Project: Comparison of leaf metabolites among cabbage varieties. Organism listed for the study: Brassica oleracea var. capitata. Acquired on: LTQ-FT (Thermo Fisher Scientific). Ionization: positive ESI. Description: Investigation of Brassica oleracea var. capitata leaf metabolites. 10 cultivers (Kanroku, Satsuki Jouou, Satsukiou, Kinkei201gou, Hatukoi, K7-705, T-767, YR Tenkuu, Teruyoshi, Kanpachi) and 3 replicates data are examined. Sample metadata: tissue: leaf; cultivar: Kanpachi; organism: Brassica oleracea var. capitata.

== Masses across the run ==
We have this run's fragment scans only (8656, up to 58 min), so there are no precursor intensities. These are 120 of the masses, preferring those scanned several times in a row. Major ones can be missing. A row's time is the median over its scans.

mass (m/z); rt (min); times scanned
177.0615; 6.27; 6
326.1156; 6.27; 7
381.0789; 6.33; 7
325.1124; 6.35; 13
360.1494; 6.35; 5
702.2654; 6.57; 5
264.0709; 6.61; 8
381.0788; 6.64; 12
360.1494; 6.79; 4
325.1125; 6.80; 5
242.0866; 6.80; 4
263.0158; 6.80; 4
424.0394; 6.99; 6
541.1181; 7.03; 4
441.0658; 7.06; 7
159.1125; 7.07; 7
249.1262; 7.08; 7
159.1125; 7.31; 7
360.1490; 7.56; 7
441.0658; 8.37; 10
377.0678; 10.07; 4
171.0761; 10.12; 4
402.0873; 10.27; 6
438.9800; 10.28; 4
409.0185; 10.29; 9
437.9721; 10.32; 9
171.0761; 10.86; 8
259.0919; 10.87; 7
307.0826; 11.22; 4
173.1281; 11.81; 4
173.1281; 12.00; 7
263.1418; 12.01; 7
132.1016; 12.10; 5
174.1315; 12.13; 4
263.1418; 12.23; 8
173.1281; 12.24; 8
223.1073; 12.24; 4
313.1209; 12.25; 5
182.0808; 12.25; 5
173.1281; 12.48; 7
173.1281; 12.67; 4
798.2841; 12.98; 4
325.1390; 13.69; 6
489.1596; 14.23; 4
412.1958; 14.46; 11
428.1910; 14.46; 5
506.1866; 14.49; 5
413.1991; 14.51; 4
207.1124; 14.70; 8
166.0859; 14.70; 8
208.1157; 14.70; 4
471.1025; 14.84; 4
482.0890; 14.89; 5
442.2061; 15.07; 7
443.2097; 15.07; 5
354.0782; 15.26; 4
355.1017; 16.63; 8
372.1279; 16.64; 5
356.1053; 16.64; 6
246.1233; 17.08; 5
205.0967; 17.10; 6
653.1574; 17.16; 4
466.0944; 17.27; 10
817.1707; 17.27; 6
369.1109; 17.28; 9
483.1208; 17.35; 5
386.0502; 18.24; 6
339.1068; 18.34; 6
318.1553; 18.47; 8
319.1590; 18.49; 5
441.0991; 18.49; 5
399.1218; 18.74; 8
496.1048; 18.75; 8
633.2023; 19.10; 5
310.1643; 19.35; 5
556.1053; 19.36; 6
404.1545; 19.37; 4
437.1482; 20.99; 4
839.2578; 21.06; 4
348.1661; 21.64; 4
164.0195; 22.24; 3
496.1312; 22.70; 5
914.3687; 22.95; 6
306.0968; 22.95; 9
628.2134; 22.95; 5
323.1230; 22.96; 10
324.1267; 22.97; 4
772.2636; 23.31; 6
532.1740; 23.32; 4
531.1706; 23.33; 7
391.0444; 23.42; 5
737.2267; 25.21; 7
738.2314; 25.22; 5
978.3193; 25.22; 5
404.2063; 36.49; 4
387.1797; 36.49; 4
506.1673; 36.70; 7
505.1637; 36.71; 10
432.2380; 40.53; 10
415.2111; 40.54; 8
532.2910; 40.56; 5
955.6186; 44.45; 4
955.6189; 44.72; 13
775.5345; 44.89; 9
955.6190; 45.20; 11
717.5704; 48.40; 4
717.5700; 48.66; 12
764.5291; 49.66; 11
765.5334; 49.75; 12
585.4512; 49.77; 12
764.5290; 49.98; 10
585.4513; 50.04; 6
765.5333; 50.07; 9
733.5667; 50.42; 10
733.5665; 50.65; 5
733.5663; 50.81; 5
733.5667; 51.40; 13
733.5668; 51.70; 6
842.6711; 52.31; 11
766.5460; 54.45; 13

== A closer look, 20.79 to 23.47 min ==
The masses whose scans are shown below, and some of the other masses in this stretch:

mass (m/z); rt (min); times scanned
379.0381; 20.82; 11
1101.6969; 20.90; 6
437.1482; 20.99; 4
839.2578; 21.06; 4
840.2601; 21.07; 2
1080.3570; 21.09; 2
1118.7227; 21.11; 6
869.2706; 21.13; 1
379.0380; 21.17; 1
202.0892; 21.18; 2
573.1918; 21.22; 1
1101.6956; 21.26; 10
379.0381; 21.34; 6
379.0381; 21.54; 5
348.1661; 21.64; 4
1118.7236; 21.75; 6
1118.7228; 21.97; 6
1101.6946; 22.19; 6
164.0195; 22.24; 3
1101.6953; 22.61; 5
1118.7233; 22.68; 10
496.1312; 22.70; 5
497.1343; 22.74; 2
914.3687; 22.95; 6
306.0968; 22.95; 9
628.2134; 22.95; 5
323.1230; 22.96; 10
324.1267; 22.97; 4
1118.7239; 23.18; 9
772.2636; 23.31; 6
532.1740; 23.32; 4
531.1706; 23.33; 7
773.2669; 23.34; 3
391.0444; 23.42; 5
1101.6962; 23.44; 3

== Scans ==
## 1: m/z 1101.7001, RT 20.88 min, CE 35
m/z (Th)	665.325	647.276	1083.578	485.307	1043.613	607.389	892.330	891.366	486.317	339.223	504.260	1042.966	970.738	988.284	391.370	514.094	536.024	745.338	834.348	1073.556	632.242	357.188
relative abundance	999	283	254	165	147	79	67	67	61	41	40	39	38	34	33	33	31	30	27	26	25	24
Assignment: [M+H]+ of C60H92N8O11; a weak lead is Aureobasidin A, CCC(C)C1NC(=O)C2CCCN2C(=O)C(Cc2ccccc2)N(C)C(=O)C(Cc2ccccc2)NC(=O)C(C(C)C)N(C)C(=O)C(C(C)CC)OC(=O)C(C(C)(C)O)N(C)C(=O)C(CC(C)C)NC(=O)C(C(C)C)N(C)C1=O or something close to it.
Peaks:
  1043.613 = C56H83N8O11+

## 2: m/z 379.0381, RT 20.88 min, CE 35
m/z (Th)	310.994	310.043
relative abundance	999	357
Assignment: Reads as inorganic or metal-containing ion. This scan alone may not settle the call.

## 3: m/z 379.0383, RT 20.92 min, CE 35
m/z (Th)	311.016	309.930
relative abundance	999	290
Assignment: Reads as inorganic or metal-containing ion. This scan alone may not settle the call.

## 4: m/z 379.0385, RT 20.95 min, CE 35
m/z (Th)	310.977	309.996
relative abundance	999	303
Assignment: Reads as inorganic or metal-containing ion. This scan alone may not settle the call.

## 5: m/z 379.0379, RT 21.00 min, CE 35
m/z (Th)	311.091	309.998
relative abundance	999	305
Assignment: Reads as inorganic or metal-containing ion. This scan alone may not settle the call.

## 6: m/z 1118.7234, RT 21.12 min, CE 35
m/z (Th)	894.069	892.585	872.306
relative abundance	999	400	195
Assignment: Best ion formula, uncertain: C60H96N9O11+. This ion alone may not settle the call. Much of the strong signal is not assigned to this ion.

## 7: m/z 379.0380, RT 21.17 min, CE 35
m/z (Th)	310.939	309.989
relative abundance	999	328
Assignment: Reads as inorganic or metal-containing ion. This scan alone may not settle the call.

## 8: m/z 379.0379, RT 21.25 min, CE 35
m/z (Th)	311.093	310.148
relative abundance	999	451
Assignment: Reads as inorganic or metal-containing ion. This scan alone may not settle the call.

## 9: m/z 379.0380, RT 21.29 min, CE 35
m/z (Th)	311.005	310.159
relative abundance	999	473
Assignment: Reads as inorganic or metal-containing ion. This scan alone may not settle the call.

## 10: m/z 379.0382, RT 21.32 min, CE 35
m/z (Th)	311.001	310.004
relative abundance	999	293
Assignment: Reads as inorganic or metal-containing ion. This scan alone may not settle the call.

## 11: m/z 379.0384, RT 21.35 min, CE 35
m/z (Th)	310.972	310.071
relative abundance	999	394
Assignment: Reads as inorganic or metal-containing ion. This scan alone may not settle the call.

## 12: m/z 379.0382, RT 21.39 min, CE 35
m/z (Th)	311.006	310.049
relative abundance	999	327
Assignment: Reads as inorganic or metal-containing ion. This scan alone may not settle the call.

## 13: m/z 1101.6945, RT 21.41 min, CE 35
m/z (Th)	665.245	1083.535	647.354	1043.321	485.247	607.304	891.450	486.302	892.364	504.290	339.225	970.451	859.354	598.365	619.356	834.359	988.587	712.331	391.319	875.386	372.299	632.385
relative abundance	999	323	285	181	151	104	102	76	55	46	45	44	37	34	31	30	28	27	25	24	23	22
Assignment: [M+H]+ of C60H92N8O11; a weak lead is Aureobasidin A, CCC(C)C1NC(=O)C2CCCN2C(=O)C(Cc2ccccc2)N(C)C(=O)C(Cc2ccccc2)NC(=O)C(C(C)C)N(C)C(=O)C(C(C)CC)OC(=O)C(C(C)(C)O)N(C)C(=O)C(CC(C)C)NC(=O)C(C(C)C)N(C)C1=O or something close to it.
Peaks:
  665.245 = C33H37N4O11+

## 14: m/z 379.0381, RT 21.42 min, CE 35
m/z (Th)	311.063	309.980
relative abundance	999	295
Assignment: Reads as inorganic or metal-containing ion. This scan alone may not settle the call.

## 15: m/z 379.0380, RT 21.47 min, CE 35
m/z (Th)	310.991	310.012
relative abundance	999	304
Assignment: Reads as inorganic or metal-containing ion. This scan alone may not settle the call.

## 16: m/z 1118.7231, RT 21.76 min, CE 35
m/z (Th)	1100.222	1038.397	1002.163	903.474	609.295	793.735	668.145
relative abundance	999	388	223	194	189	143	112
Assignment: Best ion formula, uncertain: C60H96N9O11+. This ion alone may not settle the call. Much of the strong signal is not assigned to this ion.

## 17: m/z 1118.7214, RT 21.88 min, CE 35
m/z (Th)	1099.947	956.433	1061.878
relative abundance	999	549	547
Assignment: Best ion formula, uncertain: C60H96N9O11+. This ion alone may not settle the call. Much of the strong signal is not assigned to this ion.

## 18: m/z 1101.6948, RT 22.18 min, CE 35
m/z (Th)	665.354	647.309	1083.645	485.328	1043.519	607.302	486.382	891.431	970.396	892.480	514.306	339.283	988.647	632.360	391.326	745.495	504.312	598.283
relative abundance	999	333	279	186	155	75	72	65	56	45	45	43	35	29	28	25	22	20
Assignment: [M+H]+ of C60H92N8O11; a weak lead is Aureobasidin A, CCC(C)C1NC(=O)C2CCCN2C(=O)C(Cc2ccccc2)N(C)C(=O)C(Cc2ccccc2)NC(=O)C(C(C)C)N(C)C(=O)C(C(C)CC)OC(=O)C(C(C)(C)O)N(C)C(=O)C(CC(C)C)NC(=O)C(C(C)C)N(C)C1=O or something close to it. This scan alone may not settle the call.
Peaks:
  892.480 = C46H66N7O11+

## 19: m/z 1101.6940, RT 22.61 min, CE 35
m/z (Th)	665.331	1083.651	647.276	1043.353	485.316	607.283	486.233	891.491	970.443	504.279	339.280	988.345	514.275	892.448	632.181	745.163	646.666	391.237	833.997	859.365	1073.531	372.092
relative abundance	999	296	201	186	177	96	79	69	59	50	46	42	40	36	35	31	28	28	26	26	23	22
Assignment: [M+H]+ of C60H92N8O11; a weak lead is Aureobasidin A, CCC(C)C1NC(=O)C2CCCN2C(=O)C(Cc2ccccc2)N(C)C(=O)C(Cc2ccccc2)NC(=O)C(C(C)C)N(C)C(=O)C(C(C)CC)OC(=O)C(C(C)(C)O)N(C)C(=O)C(CC(C)C)NC(=O)C(C(C)C)N(C)C1=O or something close to it. This scan alone may not settle the call.

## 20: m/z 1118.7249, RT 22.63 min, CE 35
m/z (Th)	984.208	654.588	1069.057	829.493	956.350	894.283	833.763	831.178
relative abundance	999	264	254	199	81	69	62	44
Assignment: Best ion formula, uncertain: C60H96N9O11+. This ion alone may not settle the call. Much of the strong signal is not assigned to this ion.

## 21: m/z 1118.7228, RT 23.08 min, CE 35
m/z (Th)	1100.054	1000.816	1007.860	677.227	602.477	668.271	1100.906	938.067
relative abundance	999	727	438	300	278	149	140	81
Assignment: Best ion formula, uncertain: C60H96N9O11+. This ion alone may not settle the call. Much of the strong signal is not assigned to this ion.

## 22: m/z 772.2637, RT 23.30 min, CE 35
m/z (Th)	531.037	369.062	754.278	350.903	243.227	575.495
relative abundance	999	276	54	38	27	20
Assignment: Best ion formula, uncertain: C34H46NO19+. This scan alone may not settle the call. Much of the strong signal is not assigned to this ion.

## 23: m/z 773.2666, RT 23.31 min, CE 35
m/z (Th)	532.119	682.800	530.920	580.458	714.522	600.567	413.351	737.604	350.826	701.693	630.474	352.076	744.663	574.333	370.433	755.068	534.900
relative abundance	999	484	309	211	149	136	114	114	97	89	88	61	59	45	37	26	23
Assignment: Best ion formula, uncertain: C34H46NO19+. What was isolated is the M+1 isotope of that ion.

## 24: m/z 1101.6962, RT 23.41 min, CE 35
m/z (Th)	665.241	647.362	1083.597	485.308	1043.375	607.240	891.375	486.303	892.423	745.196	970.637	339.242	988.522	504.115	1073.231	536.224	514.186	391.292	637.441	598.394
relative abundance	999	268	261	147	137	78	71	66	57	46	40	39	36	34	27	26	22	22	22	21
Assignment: [M+H]+ of C60H92N8O11; a weak lead is Aureobasidin A, CCC(C)C1NC(=O)C2CCCN2C(=O)C(Cc2ccccc2)N(C)C(=O)C(Cc2ccccc2)NC(=O)C(C(C)C)N(C)C(=O)C(C(C)CC)OC(=O)C(C(C)(C)O)N(C)C(=O)C(CC(C)C)NC(=O)C(C(C)C)N(C)C1=O or something close to it.
Peaks:
  665.241 = C33H37N4O11+

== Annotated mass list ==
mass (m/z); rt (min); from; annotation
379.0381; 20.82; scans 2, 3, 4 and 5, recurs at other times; probably an inorganic or metal-containing ion (perhaps background, or a peak's tail)
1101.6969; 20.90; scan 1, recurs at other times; tentatively Aureobasidin A or an isomer, C60H92N8O11 [M+H]+ (perhaps background, or a peak's tail)
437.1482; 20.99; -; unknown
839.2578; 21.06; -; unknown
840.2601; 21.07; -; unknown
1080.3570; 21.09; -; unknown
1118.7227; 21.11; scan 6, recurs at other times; tentatively C60H96N9O11+ (the spectrum may be mixed) (perhaps background, or a peak's tail)
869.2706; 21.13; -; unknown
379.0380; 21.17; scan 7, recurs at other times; probably an inorganic or metal-containing ion (perhaps background, or a peak's tail)
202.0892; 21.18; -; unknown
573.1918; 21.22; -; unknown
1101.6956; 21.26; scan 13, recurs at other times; tentatively Aureobasidin A or an isomer, C60H92N8O11 [M+H]+ (perhaps background, or a peak's tail)
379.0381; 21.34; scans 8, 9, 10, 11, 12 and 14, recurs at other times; probably an inorganic or metal-containing ion (perhaps background, or a peak's tail)
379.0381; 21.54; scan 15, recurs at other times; probably an inorganic or metal-containing ion (perhaps background, or a peak's tail)
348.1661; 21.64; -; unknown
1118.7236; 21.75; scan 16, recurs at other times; tentatively C60H96N9O11+ (the spectrum may be mixed) (perhaps background, or a peak's tail)
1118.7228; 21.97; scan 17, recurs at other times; tentatively C60H96N9O11+ (the spectrum may be mixed) (perhaps background, or a peak's tail)
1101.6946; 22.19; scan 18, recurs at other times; tentatively Aureobasidin A or an isomer, C60H92N8O11 [M+H]+ (perhaps background, or a peak's tail)
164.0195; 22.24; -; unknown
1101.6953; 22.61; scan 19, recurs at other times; tentatively Aureobasidin A or an isomer, C60H92N8O11 [M+H]+ (perhaps background, or a peak's tail)
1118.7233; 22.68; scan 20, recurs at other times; tentatively C60H96N9O11+ (the spectrum may be mixed) (perhaps background, or a peak's tail)
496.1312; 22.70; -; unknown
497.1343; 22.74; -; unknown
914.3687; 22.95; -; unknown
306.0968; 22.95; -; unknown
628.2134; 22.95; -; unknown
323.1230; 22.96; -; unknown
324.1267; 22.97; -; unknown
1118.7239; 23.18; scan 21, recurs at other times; tentatively C60H96N9O11+ (the spectrum may be mixed) (perhaps background, or a peak's tail)
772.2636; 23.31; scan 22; tentatively C34H46NO19+ (the spectrum may be mixed)
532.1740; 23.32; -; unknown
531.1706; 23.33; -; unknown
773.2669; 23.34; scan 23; perhaps an isotope peak of C34H46NO19+
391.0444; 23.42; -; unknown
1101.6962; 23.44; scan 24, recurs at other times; tentatively Aureobasidin A or an isomer, C60H92N8O11 [M+H]+ (perhaps background, or a peak's tail)